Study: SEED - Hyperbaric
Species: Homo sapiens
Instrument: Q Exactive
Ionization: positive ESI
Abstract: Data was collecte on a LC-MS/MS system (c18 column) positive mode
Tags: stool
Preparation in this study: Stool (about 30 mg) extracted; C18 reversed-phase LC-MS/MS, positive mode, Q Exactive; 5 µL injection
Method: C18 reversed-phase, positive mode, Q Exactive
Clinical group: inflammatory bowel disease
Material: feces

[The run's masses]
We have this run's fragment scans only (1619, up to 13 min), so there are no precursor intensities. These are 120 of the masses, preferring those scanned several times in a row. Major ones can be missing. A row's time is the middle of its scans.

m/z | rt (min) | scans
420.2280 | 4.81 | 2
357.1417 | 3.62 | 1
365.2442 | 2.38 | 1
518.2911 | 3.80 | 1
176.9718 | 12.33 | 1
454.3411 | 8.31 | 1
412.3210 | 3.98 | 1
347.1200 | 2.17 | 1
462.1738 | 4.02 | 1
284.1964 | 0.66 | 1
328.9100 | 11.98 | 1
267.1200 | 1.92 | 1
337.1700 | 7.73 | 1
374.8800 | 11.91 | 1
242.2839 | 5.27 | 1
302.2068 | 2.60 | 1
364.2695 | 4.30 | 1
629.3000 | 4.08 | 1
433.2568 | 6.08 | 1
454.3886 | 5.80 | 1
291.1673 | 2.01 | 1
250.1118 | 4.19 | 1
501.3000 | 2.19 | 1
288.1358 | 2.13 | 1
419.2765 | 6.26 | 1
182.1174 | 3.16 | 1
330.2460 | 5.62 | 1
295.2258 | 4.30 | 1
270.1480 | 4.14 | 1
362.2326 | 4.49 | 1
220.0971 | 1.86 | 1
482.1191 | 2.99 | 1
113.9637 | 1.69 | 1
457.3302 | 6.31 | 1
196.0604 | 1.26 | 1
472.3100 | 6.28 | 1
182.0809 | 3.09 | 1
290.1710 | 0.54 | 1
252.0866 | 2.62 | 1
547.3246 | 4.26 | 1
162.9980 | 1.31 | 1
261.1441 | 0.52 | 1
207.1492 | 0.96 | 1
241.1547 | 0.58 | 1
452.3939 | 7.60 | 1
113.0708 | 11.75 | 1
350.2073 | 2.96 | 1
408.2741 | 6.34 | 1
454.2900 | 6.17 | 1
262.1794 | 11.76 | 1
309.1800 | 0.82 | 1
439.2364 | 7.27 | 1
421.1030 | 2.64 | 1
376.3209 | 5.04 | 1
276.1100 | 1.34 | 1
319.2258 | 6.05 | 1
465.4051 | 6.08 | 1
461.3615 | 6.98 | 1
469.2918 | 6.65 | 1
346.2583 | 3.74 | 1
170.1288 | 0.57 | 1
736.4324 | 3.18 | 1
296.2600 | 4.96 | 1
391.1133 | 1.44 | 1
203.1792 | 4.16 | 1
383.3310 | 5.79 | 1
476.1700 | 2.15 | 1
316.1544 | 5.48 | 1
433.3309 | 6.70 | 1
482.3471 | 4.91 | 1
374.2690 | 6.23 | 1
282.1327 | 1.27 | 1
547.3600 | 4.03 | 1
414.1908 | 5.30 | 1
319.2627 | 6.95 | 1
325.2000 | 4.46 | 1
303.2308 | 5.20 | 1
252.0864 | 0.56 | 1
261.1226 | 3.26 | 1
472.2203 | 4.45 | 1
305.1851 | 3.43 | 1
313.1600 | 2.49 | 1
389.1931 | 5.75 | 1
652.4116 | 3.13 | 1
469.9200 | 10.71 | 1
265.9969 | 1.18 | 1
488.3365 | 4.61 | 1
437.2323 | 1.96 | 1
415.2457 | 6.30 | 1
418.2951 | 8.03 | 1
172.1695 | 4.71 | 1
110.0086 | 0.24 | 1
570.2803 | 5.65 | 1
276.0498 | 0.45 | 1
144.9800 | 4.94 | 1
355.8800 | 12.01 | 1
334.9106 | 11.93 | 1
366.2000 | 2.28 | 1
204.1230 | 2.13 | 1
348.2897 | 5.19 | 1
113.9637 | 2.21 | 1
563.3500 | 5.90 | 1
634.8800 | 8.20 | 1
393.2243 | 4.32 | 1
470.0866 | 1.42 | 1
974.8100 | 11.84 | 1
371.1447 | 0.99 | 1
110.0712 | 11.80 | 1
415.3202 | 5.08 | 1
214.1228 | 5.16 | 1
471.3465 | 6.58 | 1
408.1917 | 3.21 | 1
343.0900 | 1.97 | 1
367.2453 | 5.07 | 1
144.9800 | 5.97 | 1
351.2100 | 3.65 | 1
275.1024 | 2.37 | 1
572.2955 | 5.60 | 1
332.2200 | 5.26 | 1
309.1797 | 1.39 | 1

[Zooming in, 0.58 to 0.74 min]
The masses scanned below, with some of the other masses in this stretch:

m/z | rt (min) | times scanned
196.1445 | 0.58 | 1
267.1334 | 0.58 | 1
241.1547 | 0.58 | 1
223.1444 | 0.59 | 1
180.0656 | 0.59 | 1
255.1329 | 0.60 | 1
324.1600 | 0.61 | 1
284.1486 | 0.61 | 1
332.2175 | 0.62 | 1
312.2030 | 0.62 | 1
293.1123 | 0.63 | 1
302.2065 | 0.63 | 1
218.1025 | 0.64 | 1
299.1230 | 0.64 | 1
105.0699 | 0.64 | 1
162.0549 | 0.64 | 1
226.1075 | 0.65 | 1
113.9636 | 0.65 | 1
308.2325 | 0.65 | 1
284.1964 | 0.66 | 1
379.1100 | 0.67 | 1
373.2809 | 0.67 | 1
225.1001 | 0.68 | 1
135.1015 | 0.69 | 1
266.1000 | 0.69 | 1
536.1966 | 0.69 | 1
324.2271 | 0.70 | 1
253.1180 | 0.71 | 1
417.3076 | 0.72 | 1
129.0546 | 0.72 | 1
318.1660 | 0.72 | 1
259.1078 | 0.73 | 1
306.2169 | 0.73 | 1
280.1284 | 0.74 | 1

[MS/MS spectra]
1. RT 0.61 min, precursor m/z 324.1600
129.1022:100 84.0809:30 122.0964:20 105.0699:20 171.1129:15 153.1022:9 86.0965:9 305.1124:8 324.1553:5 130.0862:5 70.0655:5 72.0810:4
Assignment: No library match. Formula: undetermined. By mass alone: 171.1129 C8H15N2O2+, 153.1022 C8H13N2O+, 129.1022 C6H13N2O+, 122.0964 C8H12N+, 105.0699 C8H9+, 86.0965 C5H12N+, 84.0809 C5H10N+. Possible markers: 84.0809 (lysine or pipecolate immonium).

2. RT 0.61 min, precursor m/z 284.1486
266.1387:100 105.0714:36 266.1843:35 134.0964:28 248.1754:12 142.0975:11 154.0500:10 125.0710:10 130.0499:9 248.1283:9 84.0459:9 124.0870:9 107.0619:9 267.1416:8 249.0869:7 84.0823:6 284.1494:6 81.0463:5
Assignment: Likely formula C14H21NO5 ([M+H]+, ion C14H22NO5+). Estimated probability 0.91.
Candidates for C14H21NO5 [M+H]+, with the chance of each:
3,4,5,6-tetrahydroxy-2-(2-phenylethylamino)hexanal, O=CC(NCCc1ccccc1)C(O)C(O)C(O)CO 0.34
something else 0.66
Peaks:
284.1494: C14H22NO5+ (precursor)
266.1387: C14H20NO4+ loss of H2O
248.1283: C14H18NO3+ loss of 2 H2O
154.0500: C7H8NO3+ loss of C7H14O2
134.0964: C9H12N+ loss of C5H10O5
130.0499: C5H8NO3+ loss of C9H14O2

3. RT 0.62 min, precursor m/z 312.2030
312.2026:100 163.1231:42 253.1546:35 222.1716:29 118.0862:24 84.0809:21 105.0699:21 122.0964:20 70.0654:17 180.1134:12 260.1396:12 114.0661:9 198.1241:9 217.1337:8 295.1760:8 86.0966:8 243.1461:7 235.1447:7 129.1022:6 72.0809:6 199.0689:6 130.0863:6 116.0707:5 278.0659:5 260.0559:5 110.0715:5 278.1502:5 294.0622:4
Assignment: Formula C14H25N5O3 ([M+H]+), rings plus double bonds: 5. No structure assigned.
Peaks:
312.2026: C14H26N5O3+ (precursor)
295.1760: C14H23N4O3+ loss of NH3
253.1546: C13H21N2O3+ loss of CH5N3
243.1461: C10H19N4O3+ loss of C4H7N
235.1447: C13H19N2O2+ loss of CH7N3O
222.1716: C11H20N5+ loss of C3H6O3
217.1337: C13H17N2O+
198.1241: C9H16N3O2+ loss of C5H10N2O
180.1134: C9H14N3O+ loss of C5H12N2O2
163.1231: C10H15N2+ loss of C4H11N3O3
130.0863: C6H12NO2+ loss of C8H14N4O
129.1022: C6H13N2O+ loss of C8H13N3O2
122.0964: C8H12N+ loss of C6H14N4O3
118.0862: C5H12NO2+ loss of C9H14N4O
116.0707: C5H10NO2+ loss of C9H16N4O
114.0661: C4H8N3O+ loss of C10H18N2O2
110.0715: C5H8N3+
105.0699: C8H9+
86.0966: C5H12N+
84.0809: C5H10N+
72.0809: C4H10N+
70.0654: C4H8N+

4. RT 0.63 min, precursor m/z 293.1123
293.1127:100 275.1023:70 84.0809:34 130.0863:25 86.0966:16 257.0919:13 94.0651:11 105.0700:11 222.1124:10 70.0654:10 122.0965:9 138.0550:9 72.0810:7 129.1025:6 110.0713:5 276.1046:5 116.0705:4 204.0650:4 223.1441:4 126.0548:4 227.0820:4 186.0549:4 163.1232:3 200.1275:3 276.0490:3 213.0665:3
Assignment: Likely formula C14H16N2O5 ([M+H]+, ion C14H17N2O5+). Estimated probability 0.71.
Peaks:
293.1127: C14H17N2O5+ (precursor)
275.1023: C14H15N2O4+ loss of H2O
257.0919: C14H13N2O3+ loss of 2 H2O
227.0820: C13H11N2O2+
222.1124: C12H16NO3+ loss of C2HNO2
213.0665: C12H9N2O2+
204.0650: C11H10NO3+ loss of C3H7NO2
186.0549: C11H8NO2+ loss of C3H9NO3
163.1232: C10H15N2+ loss of C4H2O5
138.0550: C7H8NO2+ loss of C7H9NO3
130.0863: C6H12NO2+ loss of C8H5NO3
129.1025: C6H13N2O+ loss of C8H4O4
126.0548: C6H8NO2+ loss of C8H9NO3
122.0965: C8H12N+ loss of C6H5NO5
116.0705: C5H10NO2+ loss of C9H7NO3
105.0700: C8H9+ loss of C6H8N2O5
94.0651: C6H8N+ loss of C8H9NO5
86.0966: C5H12N+
84.0809: C5H10N+
72.0810: C4H10N+
70.0654: C4H8N+

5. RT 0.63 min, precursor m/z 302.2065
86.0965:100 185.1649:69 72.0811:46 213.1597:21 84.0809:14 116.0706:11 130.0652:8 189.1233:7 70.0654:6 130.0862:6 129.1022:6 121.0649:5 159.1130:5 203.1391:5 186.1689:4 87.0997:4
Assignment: [M+H]+ of C14H27N3O4; a weak lead is Ile-Val-Ala, CCC(C)C(N)C(=O)NC(C(=O)NC(C)C(=O)O)C(C)C or something close to it. Estimated probability 0.51.
Candidates for C14H27N3O4 [M+H]+, with the chance of each:
Ile-Val-Ala, CCC(C)C(N)C(=O)NC(C(=O)NC(C)C(=O)O)C(C)C 0.24
Val-Ile-Ala, CCC(C)C(NC(=O)C(N)C(C)C)C(=O)NC(C)C(=O)O 0.04
Leu-Val-Ala, CC(C)CC(N)C(=O)NC(C(=O)NC(C)C(=O)O)C(C)C 0.03
something else 0.69
Peaks:
213.1597: C11H21N2O2+ loss of C3H7NO2
203.1391: C9H19N2O3+ loss of C5H9NO
189.1233: C8H17N2O3+ loss of C6H11NO
185.1649: C10H21N2O+ loss of C4H7NO3
159.1130: C7H15N2O2+ loss of C7H13NO2
130.0862: C6H12NO2+ loss of C8H16N2O2
130.0652: C9H8N+
129.1022: C6H13N2O+ loss of C8H15NO3
121.0649: C8H9O+
116.0706: C5H10NO2+ loss of C9H18N2O2
86.0965: C5H12N+
84.0809: C5H10N+
72.0811: C4H10N+
70.0654: C4H8N+

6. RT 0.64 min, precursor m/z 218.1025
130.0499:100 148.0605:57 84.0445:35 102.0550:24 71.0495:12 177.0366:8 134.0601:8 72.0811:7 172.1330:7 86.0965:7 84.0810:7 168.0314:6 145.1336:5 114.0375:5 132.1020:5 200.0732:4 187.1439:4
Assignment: Likely formula C9H15NO5 ([M+H]+, ion C9H16NO5+). Estimated probability 0.95. Likely class: Carboxylic acids and derivatives.
Candidates for C9H15NO5 [M+H]+, with the chance of each:
2-(butanoylamino)pentanedioic acid, CCCC(=O)NC(CCC(=O)O)C(=O)O 0.42
something else 0.58
Peaks:
148.0605: C5H10NO4+ loss of C4H6O
134.0601: C8H8NO+
132.1020: C6H14NO2+ loss of C3H2O3
130.0499: C5H8NO3+ loss of C4H8O2
102.0550: C4H8NO2+ loss of C5H8O3
86.0965: C5H12N+ loss of C4H4O5
84.0810: C5H10N+ loss of C4H6O5
84.0445: C4H6NO+ loss of C5H10O4
72.0811: C4H10N+ loss of C5H6O5
71.0495: C4H7O+ loss of C5H9NO4

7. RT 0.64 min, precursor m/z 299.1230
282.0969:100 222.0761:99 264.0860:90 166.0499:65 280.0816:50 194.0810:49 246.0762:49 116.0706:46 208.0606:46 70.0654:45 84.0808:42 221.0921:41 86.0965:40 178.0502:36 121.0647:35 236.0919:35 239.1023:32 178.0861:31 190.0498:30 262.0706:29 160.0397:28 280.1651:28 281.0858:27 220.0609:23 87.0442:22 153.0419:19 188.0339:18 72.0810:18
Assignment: Best ion formula, uncertain: C13H19N2O6+. Estimated probability 0.80.
Peaks:
282.0969: C13H16NO6+ loss of NH3
264.0860: C13H14NO5+ loss of H2O + NH3
246.0762: C13H12NO4+ loss of 2 H2O + NH3
239.1023: C11H15N2O4+ loss of C2H4O2
236.0919: C12H14NO4+ loss of CH5NO2
222.0761: C11H12NO4+ loss of C2H7NO2
221.0921: C11H13N2O3+ loss of C2H6O3
220.0609: C11H10NO4+
208.0606: C10H10NO4+ loss of C3H9NO2
194.0810: C10H12NO3+ loss of C3H7NO3
190.0498: C10H8NO3+
188.0339: C10H6NO3+
178.0861: C10H12NO2+ loss of C3H7NO4
178.0502: C9H8NO3+ loss of C4H11NO3
166.0499: C8H8NO3+ loss of C5H11NO3
160.0397: C9H6NO2+
153.0419: C7H7NO3+•
121.0647: C8H9O+ loss of C5H10N2O5
116.0706: C5H10NO2+ loss of C8H9NO4
87.0442: C4H7O2+
86.0965: C5H12N+
84.0808: C5H10N+
72.0810: C4H10N+
70.0654: C4H8N+

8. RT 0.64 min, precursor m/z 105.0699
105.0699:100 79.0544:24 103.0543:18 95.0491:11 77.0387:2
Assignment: Ion formula C8H9+; adduct and structure open.

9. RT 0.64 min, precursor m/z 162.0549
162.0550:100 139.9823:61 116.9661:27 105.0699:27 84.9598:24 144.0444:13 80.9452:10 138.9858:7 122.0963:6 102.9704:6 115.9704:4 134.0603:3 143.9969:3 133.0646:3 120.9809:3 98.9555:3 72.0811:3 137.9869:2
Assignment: Likely magnesium adduct ion: MgC3H12N3OS+. Estimated probability 0.56.

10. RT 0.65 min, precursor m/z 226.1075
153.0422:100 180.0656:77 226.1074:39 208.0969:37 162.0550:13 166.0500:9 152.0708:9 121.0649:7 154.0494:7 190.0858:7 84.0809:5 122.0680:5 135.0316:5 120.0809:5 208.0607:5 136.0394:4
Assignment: Ion formula C11H16NO4+; adduct and structure open. This scan alone may not settle the call. Estimated probability 0.95.
Peaks:
226.1074: C11H16NO4+ (precursor)
208.0969: C11H14NO3+ loss of H2O
190.0858: C11H12NO2+ loss of 2 H2O
180.0656: C9H10NO3+ loss of C2H6O
166.0500: C8H8NO3+ loss of C3H8O
162.0550: C9H8NO2+
154.0494: C7H8NO3+ loss of C4H8O
153.0422: C7H7NO3+•
152.0708: C8H10NO2+ loss of C3H6O2
136.0394: C7H6NO2+ loss of C4H10O2
121.0649: C8H9O+ loss of C3H7NO3
120.0809: C8H10N+ loss of C3H6O4
84.0809: C5H10N+ loss of C6H6O4

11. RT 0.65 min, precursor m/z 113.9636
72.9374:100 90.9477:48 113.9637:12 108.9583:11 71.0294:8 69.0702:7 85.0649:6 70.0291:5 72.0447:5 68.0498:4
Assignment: Likely iron adduct ion: FeC2H4NO+. Estimated probability 0.97.

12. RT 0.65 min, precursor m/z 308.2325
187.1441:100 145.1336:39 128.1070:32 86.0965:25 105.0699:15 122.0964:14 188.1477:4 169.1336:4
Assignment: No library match. Formula candidates: C17H30N3O2+ 0.75. The first would be C17H29N3O2 as [M+H]+. If C17H30N3O2+: fragments: 187.1441 C9H19N2O2+, 169.1336 C9H17N2O+, 145.1336 C7H17N2O+, 128.1070 C7H14NO+, 122.0964 C8H12N+, 105.0699 C8H9+, 86.0965 C5H12N+.

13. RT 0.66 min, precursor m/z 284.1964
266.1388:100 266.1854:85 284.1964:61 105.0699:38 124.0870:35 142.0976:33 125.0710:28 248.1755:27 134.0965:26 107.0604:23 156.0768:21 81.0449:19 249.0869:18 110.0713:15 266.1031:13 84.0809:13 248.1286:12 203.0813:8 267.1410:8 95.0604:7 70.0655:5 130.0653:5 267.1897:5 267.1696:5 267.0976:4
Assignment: Likely formula C14H25N3O3 ([M+H]+, ion C14H26N3O3+). Estimated probability 0.83.
Candidates for C14H25N3O3 [M+H]+, with the chance of each:
O=C(CCCCCCCO)NC(CO)Cc1cnc[nH]1 (in silico) 0.06
CCC(O)CCCCC(=O)NC(CO)Cc1cnc[nH]1 (in silico) 0.05
something else 0.89
Peaks:
284.1964: C14H26N3O3+ (precursor)
267.1696: C14H23N2O3+ loss of NH3
266.1854: C14H24N3O2+ loss of H2O
248.1755: C14H22N3O+ loss of 2 H2O
156.0768: C6H10N3O2+ loss of C8H16O
142.0976: C6H12N3O+ loss of C8H14O2
134.0965: C9H12N+ loss of C5H14N2O3
130.0653: C9H8N+
125.0710: C6H9N2O+ loss of C8H17NO2
124.0870: C6H10N3+ loss of C8H16O3
110.0713: C5H8N3+ loss of C9H18O3
107.0604: C6H7N2+ loss of C8H19NO3
105.0699: C8H9+ loss of C6H17N3O3
95.0604: C5H7N2+ loss of C9H19NO3
84.0809: C5H10N+
81.0449: C4H5N2+
70.0655: C4H8N+

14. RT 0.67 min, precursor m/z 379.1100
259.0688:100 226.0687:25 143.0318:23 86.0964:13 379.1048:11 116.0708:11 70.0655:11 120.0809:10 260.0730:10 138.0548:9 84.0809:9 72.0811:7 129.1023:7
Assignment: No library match. Formula candidates: C12H19N4O10+ 0.23. By mass alone: 129.1023 C6H13N2O+, 120.0809 C8H10N+, 116.0708 C5H10NO2+, 86.0964 C5H12N+, 84.0809 C5H10N+, 72.0811 C4H10N+, 70.0655 C4H8N+.

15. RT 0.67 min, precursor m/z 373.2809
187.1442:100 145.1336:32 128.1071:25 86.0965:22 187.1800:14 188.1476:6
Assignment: Ion formula C18H37N4O4+; adduct and structure open. Estimated probability 1.00. Likely class: Carboxylic acids and derivatives.
Peaks:
187.1800: C10H23N2O+ loss of C8H14N2O3
187.1442: C9H19N2O2+ loss of C9H18N2O2
145.1336: C7H17N2O+
128.1071: C7H14NO+
86.0965: C5H12N+

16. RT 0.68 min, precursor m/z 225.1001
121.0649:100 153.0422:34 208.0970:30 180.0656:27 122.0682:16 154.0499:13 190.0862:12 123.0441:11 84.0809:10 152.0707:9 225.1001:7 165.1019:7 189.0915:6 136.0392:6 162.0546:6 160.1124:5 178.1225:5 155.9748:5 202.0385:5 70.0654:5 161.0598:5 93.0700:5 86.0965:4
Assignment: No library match. Formula: undetermined. Neutral losses: C2H8NO4P to 84.0809. By mass alone: 160.1124 C11H14N+, 154.0499 C7H8NO3+, 152.0707 C8H10NO2+, 121.0649 C8H9O+, 84.0809 C5H10N+, 70.0654 C4H8N+.

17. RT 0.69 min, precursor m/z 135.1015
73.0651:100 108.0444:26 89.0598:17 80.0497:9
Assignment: [M+H]+ of C6H14O3, probably 2-(2-Ethoxyethoxy)ethanol, CCOCCOCCO. Estimated probability 0.76. Likely class: Organooxygen compounds. This scan alone may not settle the call.
Candidates for C6H14O3 [M+H]+, with the chance of each:
2-(2-Ethoxyethoxy)ethanol, CCOCCOCCO 0.76
something else 0.24
Peaks:
89.0598: C4H9O2+ loss of C2H6O
73.0651: C4H9O+ (piece *CCOCC)

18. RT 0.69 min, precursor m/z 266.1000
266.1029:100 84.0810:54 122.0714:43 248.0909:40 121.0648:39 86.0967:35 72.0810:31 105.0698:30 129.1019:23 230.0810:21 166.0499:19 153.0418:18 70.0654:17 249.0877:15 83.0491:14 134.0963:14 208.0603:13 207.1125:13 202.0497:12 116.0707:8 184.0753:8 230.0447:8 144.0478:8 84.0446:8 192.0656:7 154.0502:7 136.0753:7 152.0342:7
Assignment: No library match. Formula: undetermined. By mass alone: 154.0502 C7H8NO3+, 134.0963 C9H12N+, 122.0714 C6H8N3+, 121.0648 C8H9O+, 116.0707 C5H10NO2+, 105.0698 C8H9+, 86.0967 C5H12N+, 84.0810 C5H10N+, 84.0446 C4H6NO+, 83.0491 C5H7O+, 72.0810 C4H10N+, 70.0654 C4H8N+. Possible markers: 84.0810 (lysine or pipecolate immonium), 70.0654 (proline immonium).

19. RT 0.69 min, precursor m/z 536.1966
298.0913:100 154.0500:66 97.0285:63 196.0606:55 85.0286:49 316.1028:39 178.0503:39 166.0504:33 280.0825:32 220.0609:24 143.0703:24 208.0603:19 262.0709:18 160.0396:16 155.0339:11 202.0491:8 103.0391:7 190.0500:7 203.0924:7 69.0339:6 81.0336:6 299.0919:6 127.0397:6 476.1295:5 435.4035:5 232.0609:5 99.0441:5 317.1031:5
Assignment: Best ion formula, uncertain: C22H34NO14+. Another ion of the same compound would help confirm this. Estimated probability 0.63.
Peaks:
316.1028: C13H18NO8+
298.0913: C13H16NO7+
280.0825: C13H14NO6+
262.0709: C13H12NO5+
232.0609: C12H10NO4+
220.0609: C11H10NO4+
208.0603: C10H10NO4+
203.0924: C9H15O5+
202.0491: C11H8NO3+
196.0606: C9H10NO4+
190.0500: C10H8NO3+
178.0503: C9H8NO3+
166.0504: C8H8NO3+
160.0396: C9H6NO2+
155.0339: C7H7O4+
154.0500: C7H8NO3+
143.0703: C7H11O3+
127.0397: C6H7O3+
103.0391: C4H7O3+
99.0441: C5H7O2+
97.0285: C5H5O2+
85.0286: C4H5O2+
81.0336: C5H5O+
69.0339: C4H5O+

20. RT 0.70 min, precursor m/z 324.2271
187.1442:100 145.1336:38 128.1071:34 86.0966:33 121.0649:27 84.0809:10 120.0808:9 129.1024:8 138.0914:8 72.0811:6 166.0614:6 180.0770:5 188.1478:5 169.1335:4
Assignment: Best ion formula, uncertain: C17H30N3O3+. Another ion of the same compound would help confirm this. Estimated probability 0.53.
Peaks:
187.1442: C9H19N2O2+ loss of C8H11NO
180.0770: C8H10N3O2+ loss of C9H20O
169.1335: C9H17N2O+ loss of C8H13NO2
166.0614: C7H8N3O2+ loss of C10H22O
145.1336: C7H17N2O+ loss of C10H13NO2
138.0914: C8H12NO+ loss of C9H18N2O2
129.1024: C6H13N2O+ loss of C11H17NO2
128.1071: C7H14NO+ loss of C10H16N2O2
121.0649: C8H9O+
120.0808: C8H10N+
86.0966: C5H12N+
84.0809: C5H10N+
72.0811: C4H10N+

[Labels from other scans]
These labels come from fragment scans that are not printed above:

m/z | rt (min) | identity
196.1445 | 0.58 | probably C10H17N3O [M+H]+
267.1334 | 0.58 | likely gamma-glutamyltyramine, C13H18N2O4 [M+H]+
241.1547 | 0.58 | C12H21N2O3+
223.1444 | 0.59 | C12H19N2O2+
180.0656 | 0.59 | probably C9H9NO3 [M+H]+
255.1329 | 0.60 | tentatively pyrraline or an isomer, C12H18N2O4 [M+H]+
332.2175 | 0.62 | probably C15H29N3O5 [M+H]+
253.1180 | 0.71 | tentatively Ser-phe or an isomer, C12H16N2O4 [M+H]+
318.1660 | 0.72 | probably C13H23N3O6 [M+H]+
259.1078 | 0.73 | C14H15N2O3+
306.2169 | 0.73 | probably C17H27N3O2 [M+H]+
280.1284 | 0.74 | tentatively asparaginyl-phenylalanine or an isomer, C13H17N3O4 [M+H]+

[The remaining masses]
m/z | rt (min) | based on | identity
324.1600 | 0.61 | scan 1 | unassigned
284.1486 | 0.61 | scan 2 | probably C14H21NO5 [M+H]+
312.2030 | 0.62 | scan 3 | probably C14H25N5O3 [M+H]+
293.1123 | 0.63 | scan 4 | probably C14H16N2O5 [M+H]+
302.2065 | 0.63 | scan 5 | tentatively Ile-Val-Ala or an isomer, C14H27N3O4 [M+H]+
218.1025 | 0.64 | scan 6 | probably C9H15NO5 [M+H]+
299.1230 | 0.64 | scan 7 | tentatively C13H19N2O6+
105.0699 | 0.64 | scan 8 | probably C8H9+
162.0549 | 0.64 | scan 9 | probably a magnesium adduct ion
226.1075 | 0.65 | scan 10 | probably C11H16NO4+
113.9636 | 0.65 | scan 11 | probably an iron adduct ion
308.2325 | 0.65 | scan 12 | unassigned
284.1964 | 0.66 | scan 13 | probably C14H25N3O3 [M+H]+
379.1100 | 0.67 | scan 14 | unassigned
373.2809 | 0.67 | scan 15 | C18H37N4O4+
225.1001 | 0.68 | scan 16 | unassigned
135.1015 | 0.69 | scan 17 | likely 2-(2-Ethoxyethoxy)ethanol, C6H14O3 [M+H]+, usually a lab contaminant
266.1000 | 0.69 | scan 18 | unassigned
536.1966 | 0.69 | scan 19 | tentatively C22H34NO14+
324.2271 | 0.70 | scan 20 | tentatively C17H30N3O3+
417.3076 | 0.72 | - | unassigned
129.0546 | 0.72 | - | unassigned